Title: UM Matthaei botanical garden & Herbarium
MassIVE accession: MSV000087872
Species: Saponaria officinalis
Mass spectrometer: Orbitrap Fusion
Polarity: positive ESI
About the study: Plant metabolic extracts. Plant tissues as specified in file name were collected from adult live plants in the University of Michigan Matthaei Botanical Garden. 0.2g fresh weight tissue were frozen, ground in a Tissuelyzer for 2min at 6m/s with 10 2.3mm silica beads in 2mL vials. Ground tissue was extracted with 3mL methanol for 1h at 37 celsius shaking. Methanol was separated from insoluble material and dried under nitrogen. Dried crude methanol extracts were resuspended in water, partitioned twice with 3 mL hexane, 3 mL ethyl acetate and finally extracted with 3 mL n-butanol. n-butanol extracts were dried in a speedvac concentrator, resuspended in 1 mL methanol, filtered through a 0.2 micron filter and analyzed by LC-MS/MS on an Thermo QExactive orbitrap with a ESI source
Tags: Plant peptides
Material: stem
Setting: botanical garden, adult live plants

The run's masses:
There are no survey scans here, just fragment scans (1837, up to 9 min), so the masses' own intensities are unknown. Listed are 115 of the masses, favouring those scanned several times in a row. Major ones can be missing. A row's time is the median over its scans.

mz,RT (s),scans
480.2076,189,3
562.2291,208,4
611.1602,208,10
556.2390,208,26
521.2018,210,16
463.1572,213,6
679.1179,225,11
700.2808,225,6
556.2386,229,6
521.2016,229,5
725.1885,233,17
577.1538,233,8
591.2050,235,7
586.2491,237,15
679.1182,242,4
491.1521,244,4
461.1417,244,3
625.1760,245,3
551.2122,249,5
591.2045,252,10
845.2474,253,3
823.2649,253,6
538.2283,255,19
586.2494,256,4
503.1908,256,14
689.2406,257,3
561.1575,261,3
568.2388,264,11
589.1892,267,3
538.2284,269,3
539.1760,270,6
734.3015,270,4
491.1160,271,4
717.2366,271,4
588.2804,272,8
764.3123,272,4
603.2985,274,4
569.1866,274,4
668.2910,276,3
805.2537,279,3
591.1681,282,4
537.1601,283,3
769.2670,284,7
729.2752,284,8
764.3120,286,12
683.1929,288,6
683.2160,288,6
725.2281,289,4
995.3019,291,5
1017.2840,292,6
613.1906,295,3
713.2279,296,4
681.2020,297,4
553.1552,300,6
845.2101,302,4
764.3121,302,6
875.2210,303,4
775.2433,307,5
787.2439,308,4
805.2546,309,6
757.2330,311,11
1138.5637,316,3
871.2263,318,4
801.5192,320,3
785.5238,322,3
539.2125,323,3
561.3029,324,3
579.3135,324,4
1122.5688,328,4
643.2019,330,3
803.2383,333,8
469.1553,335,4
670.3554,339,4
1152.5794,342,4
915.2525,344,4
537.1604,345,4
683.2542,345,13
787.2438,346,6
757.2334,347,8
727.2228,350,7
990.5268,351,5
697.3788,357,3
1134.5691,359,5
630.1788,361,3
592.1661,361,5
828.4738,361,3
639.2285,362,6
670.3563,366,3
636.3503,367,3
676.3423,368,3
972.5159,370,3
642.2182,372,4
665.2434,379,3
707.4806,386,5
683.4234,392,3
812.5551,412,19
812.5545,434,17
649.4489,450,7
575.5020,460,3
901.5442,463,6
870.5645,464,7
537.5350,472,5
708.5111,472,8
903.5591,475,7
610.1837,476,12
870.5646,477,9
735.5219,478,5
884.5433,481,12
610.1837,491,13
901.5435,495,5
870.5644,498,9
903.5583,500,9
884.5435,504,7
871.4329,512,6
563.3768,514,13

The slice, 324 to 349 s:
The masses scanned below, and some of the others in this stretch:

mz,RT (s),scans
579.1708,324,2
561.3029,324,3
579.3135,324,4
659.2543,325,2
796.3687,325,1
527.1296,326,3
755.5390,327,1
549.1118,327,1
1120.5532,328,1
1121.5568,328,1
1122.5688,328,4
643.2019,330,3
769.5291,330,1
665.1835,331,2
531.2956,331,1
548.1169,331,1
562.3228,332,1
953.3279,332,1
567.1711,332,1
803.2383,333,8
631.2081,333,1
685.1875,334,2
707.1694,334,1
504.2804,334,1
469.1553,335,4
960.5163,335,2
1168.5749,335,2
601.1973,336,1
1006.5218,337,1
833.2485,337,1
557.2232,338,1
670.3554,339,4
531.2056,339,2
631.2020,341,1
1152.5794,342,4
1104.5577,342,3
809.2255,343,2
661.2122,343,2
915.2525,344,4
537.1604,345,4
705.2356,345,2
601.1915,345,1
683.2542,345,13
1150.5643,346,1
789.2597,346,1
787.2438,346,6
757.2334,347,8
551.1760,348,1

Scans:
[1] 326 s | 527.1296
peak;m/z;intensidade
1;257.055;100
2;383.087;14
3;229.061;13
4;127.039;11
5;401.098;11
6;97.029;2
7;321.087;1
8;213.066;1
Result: Tentative formulas, best first: C25H23N2O11+ 0.61. Under C25H23N2O11+: fragments: 401.098 C19H17N2O8+, 383.087 C19H15N2O7+, 257.055 C13H9N2O4+, 229.061 C12H9N2O3+.

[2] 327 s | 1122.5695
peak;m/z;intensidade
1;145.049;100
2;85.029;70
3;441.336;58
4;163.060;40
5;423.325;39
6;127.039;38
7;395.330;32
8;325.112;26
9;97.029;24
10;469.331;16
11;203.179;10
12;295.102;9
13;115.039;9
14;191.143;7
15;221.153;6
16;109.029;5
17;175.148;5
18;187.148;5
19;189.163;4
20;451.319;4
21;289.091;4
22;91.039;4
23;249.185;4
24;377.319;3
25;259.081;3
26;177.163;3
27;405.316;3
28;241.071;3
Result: Tentatively CC1(C)CCC2(C(=O)OC3OC(COC4OC(CO)C(O)C(O)C4OC4OC(CO)C(O)C(O)C4O)C(O)C(O)C3O)CCC3(C)C(=CCC4C5(C)CCC(OC6OC(CO)C(O)C6O)C(C)(C(=O)O)C5CCC43C)C2C1 or a related isomer (C53H84O24, [M+NH4]+). Estimated probability 0.52.
Assigned peaks:
  85.029 C4H5O2+
  91.039 C3H7O3+
  97.029 C5H5O2+
  109.029 C6H5O2+
  115.039 C5H7O3+
  145.049 C6H9O4+
  163.060 C6H11O5+
  175.148 C13H19+
  187.148 C14H19+
  189.163 C14H21+
  191.143 C13H19O+
  203.179 C15H23+
  221.153 C14H21O2+
  295.102 C11H19O9+
  325.112 C12H21O10+
  395.330 C28H43O+
  423.325 C29H43O2+
  441.336 C29H45O3+
  469.331 C30H45O4+

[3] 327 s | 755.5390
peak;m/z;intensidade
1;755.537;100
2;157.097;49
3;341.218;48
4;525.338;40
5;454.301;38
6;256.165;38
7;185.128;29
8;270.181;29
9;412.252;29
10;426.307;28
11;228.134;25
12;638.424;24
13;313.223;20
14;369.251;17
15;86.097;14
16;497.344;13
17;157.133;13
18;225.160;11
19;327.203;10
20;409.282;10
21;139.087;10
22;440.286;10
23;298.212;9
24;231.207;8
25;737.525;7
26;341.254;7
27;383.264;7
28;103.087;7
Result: Fragments with one fitting formula: 157.133 C8H17N2O+, 157.097 C7H13N2O2+, 139.087 C7H11N2O+, 103.087 C4H11N2O+.

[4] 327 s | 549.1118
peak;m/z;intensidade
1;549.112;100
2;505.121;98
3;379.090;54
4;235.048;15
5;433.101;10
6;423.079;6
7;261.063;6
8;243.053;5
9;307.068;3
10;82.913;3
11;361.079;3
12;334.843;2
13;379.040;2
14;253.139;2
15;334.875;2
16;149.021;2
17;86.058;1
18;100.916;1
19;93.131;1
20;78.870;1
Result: Tentative formulas, best first: C20H26N2O14P+ 0.14. Mass differences fit CO2 to 505.121.

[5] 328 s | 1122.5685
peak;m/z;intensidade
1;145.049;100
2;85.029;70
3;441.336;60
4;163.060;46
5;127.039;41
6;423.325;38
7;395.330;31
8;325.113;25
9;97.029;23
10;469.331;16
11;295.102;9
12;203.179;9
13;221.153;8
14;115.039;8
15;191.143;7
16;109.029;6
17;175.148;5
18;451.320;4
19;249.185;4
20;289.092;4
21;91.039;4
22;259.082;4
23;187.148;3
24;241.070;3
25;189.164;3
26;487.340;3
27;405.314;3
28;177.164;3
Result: Tentatively CC1(C)CCC2(C(=O)OC3OC(COC4OC(CO)C(O)C(O)C4OC4OC(CO)C(O)C(O)C4O)C(O)C(O)C3O)CCC3(C)C(=CCC4C5(C)CCC(OC6OC(CO)C(O)C6O)C(C)(C(=O)O)C5CCC43C)C2C1 or a related isomer (C53H84O24, [M+NH4]+). Estimated probability 0.52. Class: Prenol lipids.
Assigned peaks:
  85.029 C4H5O2+
  91.039 C3H7O3+
  97.029 C5H5O2+
  109.029 C6H5O2+
  115.039 C5H7O3+
  145.049 C6H9O4+
  163.060 C6H11O5+
  175.148 C13H19+
  191.143 C13H19O+
  203.179 C15H23+
  221.153 C14H21O2+
  249.185 C16H25O2+
  289.092 C12H17O8+
  295.102 C11H19O9+
  325.113 C12H21O10+
  395.330 C28H43O+
  423.325 C29H43O2+
  441.336 C29H45O3+
  451.320 C30H43O3+
  469.331 C30H45O4+

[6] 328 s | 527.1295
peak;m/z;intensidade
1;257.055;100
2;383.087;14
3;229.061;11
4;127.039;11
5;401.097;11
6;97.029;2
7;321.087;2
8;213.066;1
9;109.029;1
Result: Tentative formulas, best first: C25H23N2O11+ 0.59. Under C25H23N2O11+: assigned product ions: 401.097 C19H17N2O8+, 383.087 C19H15N2O7+, 257.055 C13H9N2O4+, 229.061 C12H9N2O3+.

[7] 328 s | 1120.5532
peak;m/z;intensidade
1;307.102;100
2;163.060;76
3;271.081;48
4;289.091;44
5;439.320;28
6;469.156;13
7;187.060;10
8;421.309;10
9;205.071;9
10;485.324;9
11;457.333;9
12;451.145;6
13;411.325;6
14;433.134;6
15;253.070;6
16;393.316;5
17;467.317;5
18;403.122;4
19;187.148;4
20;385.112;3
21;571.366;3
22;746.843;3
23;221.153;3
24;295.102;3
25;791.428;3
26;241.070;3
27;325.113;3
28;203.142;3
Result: C53H86NO24+; most likely C53H82O24 as [M+NH4]+. No structure assigned. Estimated probability 0.95.
Assigned peaks:
  163.060 C6H11O5+
  187.060 C8H11O5+
  205.071 C8H13O6+
  253.070 C12H13O6+
  271.081 C12H15O7+
  289.091 C12H17O8+
  307.102 C12H19O9+
  393.316 C28H41O+
  411.325 C28H43O2+
  421.309 C29H41O2+
  433.134 C18H25O12+
  439.320 C29H43O3+
  451.145 C18H27O13+
  467.317 C30H43O4+
  469.156 C18H29O14+

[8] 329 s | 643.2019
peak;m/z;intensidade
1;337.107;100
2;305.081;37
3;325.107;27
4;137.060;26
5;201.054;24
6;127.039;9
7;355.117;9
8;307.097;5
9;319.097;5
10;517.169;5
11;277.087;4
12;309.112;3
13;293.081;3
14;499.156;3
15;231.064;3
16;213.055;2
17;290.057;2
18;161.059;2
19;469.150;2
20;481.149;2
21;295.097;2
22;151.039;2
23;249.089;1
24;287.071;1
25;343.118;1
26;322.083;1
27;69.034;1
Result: C32H35O14+; most likely C32H34O14 as [M+H]+. No structure assigned. Estimated probability 0.84.
Assigned peaks:
  137.060 C8H9O2+
  201.054 C12H9O3+
  305.081 C19H13O4+
  307.097 C19H15O4+
  319.097 C20H15O4+
  325.107 C19H17O5+
  337.107 C20H17O5+
  355.117 C20H19O6+
Chance of each structure for C32H34O14 [M+H]+:
  COc1cc(C2Oc3c(OC)cc(C=CC(=O)OCC4OC(Oc5c(C)occc5=O)C(O)C(O)C4O)cc3C2CO)ccc1O (in silico), p=0.12
  none of these, p=0.88

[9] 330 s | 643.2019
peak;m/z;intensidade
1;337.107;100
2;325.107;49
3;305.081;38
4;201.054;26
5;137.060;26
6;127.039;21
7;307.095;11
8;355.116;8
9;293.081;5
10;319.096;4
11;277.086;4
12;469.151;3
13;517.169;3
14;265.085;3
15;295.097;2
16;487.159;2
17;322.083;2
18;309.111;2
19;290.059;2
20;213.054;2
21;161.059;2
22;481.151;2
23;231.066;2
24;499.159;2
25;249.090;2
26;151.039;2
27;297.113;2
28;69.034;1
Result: C32H35O14+; most likely C32H34O14 as [M+H]+. No structure assigned. Estimated probability 0.84.
Assigned peaks:
  137.060 C8H9O2+
  201.054 C12H9O3+
  277.086 C18H13O3+
  293.081 C18H13O4+
  305.081 C19H13O4+
  319.096 C20H15O4+
  325.107 C19H17O5+
  337.107 C20H17O5+
Chance of each structure for C32H34O14 [M+H]+:
  COc1cc(C2Oc3c(OC)cc(C=CC(=O)OCC4OC(Oc5c(C)occc5=O)C(O)C(O)C4O)cc3C2CO)ccc1O (in silico), p=0.12
  none of these, p=0.88

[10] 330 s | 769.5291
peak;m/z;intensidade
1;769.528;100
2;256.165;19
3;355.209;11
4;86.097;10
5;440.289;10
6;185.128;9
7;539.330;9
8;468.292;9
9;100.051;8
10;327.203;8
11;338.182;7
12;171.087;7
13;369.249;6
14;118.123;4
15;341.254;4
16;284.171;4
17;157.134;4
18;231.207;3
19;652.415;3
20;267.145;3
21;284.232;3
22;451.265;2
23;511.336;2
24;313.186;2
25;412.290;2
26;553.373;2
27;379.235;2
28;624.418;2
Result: Fragments with one fitting formula: 171.087 C6H11N4O2+, 157.134 C8H17N2O+, 118.123 C6H16NO+, 100.051 C3H6N3O+, 86.097 C5H12N+. Possible markers: 86.097 (leucine or isoleucine immonium).

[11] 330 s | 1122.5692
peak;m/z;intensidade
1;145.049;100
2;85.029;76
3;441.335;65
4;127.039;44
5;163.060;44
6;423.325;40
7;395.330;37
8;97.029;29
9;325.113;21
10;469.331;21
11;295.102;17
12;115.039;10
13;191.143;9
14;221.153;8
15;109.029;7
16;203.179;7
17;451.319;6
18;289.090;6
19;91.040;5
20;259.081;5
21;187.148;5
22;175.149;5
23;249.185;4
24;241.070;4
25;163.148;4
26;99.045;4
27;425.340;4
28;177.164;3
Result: Tentatively CC1(C)CCC2(C(=O)OC3OC(COC4OC(CO)C(O)C(O)C4OC4OC(CO)C(O)C(O)C4O)C(O)C(O)C3O)CCC3(C)C(=CCC4C5(C)CCC(OC6OC(CO)C(O)C6O)C(C)(C(=O)O)C5CCC43C)C2C1 or a related isomer (C53H84O24, [M+NH4]+). Estimated probability 0.52. Class: Prenol lipids.
Assigned peaks:
  85.029 C4H5O2+
  91.040 C3H7O3+
  97.029 C5H5O2+
  109.029 C6H5O2+
  115.039 C5H7O3+
  145.049 C6H9O4+
  163.060 C6H11O5+
  175.149 C13H19+
  187.148 C14H19+
  191.143 C13H19O+
  203.179 C15H23+
  249.185 C16H25O2+
  259.081 C11H15O7+
  295.102 C11H19O9+
  325.113 C12H21O10+
  395.330 C28H43O+
  423.325 C29H43O2+
  441.335 C29H45O3+
  469.331 C30H45O4+

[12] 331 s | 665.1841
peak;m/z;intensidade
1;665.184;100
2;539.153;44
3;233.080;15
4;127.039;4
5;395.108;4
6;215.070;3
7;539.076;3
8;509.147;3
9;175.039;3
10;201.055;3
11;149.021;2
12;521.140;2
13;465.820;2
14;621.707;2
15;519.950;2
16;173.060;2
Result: Elutes with scan 8, and together they fit one molecule, C32H34O14, as [M+H]+ there and [M+Na]+ here. So this ion is probably C32H34NaO14+.
Assigned peaks:
  149.021 C6H6NaO3+
  175.039 C10H7O3+
  201.055 C12H9O3+
  215.070 C13H11O3+
  233.080 C13H13O4+
  539.153 C26H28NaO11+
  665.184 precursor

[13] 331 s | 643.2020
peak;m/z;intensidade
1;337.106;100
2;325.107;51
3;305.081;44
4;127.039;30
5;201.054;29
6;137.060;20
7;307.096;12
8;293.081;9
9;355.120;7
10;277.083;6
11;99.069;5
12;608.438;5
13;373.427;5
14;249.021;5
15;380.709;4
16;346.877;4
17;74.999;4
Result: C32H35O14+; most likely C32H34O14 as [M+H]+. No structure assigned. Estimated probability 0.83.
Assigned peaks:
  137.060 C8H9O2+
  201.054 C12H9O3+
  293.081 C18H13O4+
  305.081 C19H13O4+
  307.096 C19H15O4+
  325.107 C19H17O5+
  337.106 C20H17O5+
Chance of each structure for C32H34O14 [M+H]+:
  COc1cc(C2Oc3c(OC)cc(C=CC(=O)OCC4OC(Oc5c(C)occc5=O)C(O)C(O)C4O)cc3C2CO)ccc1O (in silico), p=0.12
  none of these, p=0.88

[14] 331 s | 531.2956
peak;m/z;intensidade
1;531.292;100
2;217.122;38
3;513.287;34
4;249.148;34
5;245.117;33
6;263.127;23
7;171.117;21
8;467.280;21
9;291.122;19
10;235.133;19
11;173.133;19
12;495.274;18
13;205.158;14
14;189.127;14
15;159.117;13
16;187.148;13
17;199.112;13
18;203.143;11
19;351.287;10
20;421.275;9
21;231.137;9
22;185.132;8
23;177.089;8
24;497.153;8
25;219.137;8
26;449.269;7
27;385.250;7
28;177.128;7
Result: Tentative formulas, best first: C31H39N4O4+ 0.09. Mass differences fit 2 H2O to 495.274, CH2O2 + H2O to 467.280. Fragments with one fitting formula: 173.133 C13H17+, 171.117 C13H15+, 159.117 C12H15+.

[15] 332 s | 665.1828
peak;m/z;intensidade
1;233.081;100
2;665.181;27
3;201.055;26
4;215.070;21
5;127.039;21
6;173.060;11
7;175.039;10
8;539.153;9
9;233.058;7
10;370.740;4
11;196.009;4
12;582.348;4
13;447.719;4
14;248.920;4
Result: Elutes with scan 8, and the two masses fit one molecule, C32H34O14, as [M+H]+ there and [M+Na]+ here. The ion is then C32H34NaO14+.
Assigned peaks:
  173.060 C11H9O2+
  175.039 C10H7O3+
  201.055 C12H9O3+
  215.070 C13H11O3+
  233.058 C14H10NaO2+
  233.081 C13H13O4+
  665.181 precursor

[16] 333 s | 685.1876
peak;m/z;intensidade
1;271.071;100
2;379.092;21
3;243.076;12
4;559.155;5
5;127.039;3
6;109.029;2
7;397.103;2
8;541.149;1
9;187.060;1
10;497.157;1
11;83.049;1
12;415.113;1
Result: Tentative formulas, best first: C32H33N2O15+ 0.53. Under C32H33N2O15+: fragments: 559.155 C26H27N2O12+, 379.092 C20H15N2O6+, 271.071 C14H11N2O4+, 243.076 C13H11N2O3+.

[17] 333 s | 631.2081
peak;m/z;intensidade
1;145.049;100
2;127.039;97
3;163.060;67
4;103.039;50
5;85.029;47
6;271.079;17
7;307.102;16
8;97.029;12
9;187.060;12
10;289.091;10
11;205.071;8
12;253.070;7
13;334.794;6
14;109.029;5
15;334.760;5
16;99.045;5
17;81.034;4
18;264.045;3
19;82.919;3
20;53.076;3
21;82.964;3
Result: Ion formula C24H39O19+; adduct and structure open. Estimated probability 0.99.
Assigned peaks:
  85.029 C4H5O2+
  97.029 C5H5O2+
  99.045 C5H7O2+
  103.039 C4H7O3+
  109.029 C6H5O2+
  145.049 C6H9O4+
  163.060 C6H11O5+
  187.060 C8H11O5+
  205.071 C8H13O6+
  253.070 C12H13O6+
  289.091 C12H17O8+
  307.102 C12H19O9+

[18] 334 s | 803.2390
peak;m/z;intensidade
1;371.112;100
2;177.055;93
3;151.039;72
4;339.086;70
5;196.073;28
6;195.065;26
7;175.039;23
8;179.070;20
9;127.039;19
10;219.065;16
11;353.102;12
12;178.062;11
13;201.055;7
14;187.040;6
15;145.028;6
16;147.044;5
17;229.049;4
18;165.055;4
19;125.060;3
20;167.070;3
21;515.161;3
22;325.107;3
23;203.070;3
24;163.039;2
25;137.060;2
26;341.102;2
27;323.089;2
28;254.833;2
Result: Ion formula probably C38H43O19+. Another ion of the same compound would help confirm this. Estimated probability 0.56.
Assigned peaks:
  145.028 C9H5O2+
  147.044 C9H7O2+
  151.039 C8H7O3+
  175.039 C10H7O3+
  177.055 C10H9O3+
  178.062 C10H10O3+•
  179.070 C10H11O3+
  187.040 C11H7O3+
  195.065 C10H11O4+
  196.073 C10H12O4+•
  201.055 C12H9O3+
  219.065 C12H11O4+
  229.049 C13H9O4+
  339.086 C19H15O6+
  353.102 C20H17O6+
  371.112 C20H19O7+

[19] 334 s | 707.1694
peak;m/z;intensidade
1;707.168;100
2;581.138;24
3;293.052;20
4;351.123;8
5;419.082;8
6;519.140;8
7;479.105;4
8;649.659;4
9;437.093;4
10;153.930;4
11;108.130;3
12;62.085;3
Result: Tentative formulas, best first: C32H32N2NaO15+ 0.12.

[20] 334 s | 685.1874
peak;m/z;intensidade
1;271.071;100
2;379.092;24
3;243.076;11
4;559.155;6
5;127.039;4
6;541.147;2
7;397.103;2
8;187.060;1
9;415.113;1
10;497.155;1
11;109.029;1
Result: Tentative formulas, best first: C32H33N2O15+ 0.56. Under C32H33N2O15+: fragments: 559.155 C26H27N2O12+, 379.092 C20H15N2O6+, 271.071 C14H11N2O4+, 243.076 C13H11N2O3+.

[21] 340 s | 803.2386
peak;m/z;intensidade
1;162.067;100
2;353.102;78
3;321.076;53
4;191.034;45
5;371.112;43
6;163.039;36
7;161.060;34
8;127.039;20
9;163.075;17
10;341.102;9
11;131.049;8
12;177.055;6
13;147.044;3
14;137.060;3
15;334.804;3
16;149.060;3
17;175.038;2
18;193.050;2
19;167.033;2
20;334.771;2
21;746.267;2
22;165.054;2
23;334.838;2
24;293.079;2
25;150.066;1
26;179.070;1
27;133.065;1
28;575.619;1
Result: Ion formula probably C38H43O19+. Another ion of the same compound would help confirm this. Estimated probability 0.61.
Assigned peaks:
  131.049 C9H7O+
  161.060 C10H9O2+
  162.067 C10H10O2+•
  163.039 C9H7O3+
  163.075 C10H11O2+
  177.055 C10H9O3+
  191.034 C10H7O4+
  321.076 C19H13O5+
  341.102 C19H17O6+
  353.102 C20H17O6+
  371.112 C20H19O7+

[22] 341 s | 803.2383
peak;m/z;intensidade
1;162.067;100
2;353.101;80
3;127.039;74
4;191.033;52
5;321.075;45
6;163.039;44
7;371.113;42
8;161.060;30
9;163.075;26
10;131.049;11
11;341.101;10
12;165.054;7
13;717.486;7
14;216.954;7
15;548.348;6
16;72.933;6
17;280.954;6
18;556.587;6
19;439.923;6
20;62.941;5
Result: Fragments with one fitting formula: 131.049 C9H7O+.

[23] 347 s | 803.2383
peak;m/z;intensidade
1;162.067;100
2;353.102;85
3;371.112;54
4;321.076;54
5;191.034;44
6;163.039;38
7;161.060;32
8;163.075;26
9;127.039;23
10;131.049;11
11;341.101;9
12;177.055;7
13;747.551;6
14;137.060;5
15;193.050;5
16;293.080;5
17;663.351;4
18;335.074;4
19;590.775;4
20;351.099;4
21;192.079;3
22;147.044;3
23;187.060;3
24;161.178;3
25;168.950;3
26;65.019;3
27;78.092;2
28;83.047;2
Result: Fragments with one fitting formula: 137.060 C8H9O2+.

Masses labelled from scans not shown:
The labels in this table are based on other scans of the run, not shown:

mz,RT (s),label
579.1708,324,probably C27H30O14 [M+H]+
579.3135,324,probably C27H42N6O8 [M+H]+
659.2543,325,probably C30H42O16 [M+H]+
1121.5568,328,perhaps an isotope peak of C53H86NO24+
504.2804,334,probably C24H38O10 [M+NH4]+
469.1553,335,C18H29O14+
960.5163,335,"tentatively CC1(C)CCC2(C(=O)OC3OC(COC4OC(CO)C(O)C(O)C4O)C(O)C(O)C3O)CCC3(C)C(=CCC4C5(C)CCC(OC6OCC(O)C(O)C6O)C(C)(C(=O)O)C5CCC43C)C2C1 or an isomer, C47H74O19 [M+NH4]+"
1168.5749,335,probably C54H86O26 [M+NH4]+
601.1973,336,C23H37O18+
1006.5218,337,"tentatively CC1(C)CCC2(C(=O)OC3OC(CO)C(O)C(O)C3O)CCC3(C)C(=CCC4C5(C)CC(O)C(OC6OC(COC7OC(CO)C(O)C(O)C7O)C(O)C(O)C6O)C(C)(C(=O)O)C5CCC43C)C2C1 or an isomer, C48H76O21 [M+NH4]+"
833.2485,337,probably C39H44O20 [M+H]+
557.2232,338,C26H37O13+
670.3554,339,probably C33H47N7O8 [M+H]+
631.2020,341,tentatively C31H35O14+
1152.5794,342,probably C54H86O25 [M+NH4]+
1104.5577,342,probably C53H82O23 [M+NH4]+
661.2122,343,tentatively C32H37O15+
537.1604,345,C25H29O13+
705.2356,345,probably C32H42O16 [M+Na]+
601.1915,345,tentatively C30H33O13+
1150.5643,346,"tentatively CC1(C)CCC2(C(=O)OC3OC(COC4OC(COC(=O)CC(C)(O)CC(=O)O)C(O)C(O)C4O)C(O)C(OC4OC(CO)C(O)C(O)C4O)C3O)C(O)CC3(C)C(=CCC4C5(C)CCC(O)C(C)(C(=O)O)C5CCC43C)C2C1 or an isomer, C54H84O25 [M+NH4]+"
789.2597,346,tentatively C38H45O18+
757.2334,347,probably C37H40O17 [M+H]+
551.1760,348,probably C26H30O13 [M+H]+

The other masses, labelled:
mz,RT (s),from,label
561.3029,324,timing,probably [M+H-H2O]+ of the molecule that gives 579.3135 (C27H42N6O8)
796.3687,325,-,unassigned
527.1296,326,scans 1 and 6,unassigned
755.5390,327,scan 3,unassigned
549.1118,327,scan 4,unassigned
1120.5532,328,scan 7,probably C53H82O24 [M+NH4]+
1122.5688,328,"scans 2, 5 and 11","tentatively CC1(C)CCC2(C(=O)OC3OC(COC4OC(CO)C(O)C(O)C4OC4OC(CO)C(O)C(O)C4O)C(O)C(O)C3O)CCC3(C)C(=CCC4C5(C)CCC(OC6OC(CO)C(O)C6O)C(C)(C(=O)O)C5CCC43C)C2C1 or an isomer, C53H84O24 [M+NH4]+"
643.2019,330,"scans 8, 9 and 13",probably C32H34O14 [M+H]+
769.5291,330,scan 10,unassigned
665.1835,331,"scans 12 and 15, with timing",probably [M+Na]+ of the molecule that gives 643.2019 (C32H34O14)
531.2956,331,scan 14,unassigned
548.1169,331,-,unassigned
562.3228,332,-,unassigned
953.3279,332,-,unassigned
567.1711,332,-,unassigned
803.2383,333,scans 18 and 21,tentatively C38H43O19+
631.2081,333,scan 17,C24H39O19+
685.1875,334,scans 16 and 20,unassigned
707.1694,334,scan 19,unassigned
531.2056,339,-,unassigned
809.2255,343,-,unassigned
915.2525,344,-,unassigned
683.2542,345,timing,probably [M+H]+ of the molecule that gives 705.2356 (C32H42O16)
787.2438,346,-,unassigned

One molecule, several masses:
- At 324 s, 2 masses probably come from one molecule, C27H42N6O8: 579.3135 [M+H]+ and 561.3029 [M+H-H2O]+.
- At 330 s, 2 masses probably come from one molecule, C32H34O14: 643.2019 [M+H]+ and 665.1835 [M+Na]+.
- At 345 s, 2 masses probably come from one molecule, C32H42O16: 705.2356 [M+Na]+ and 683.2542 [M+H]+.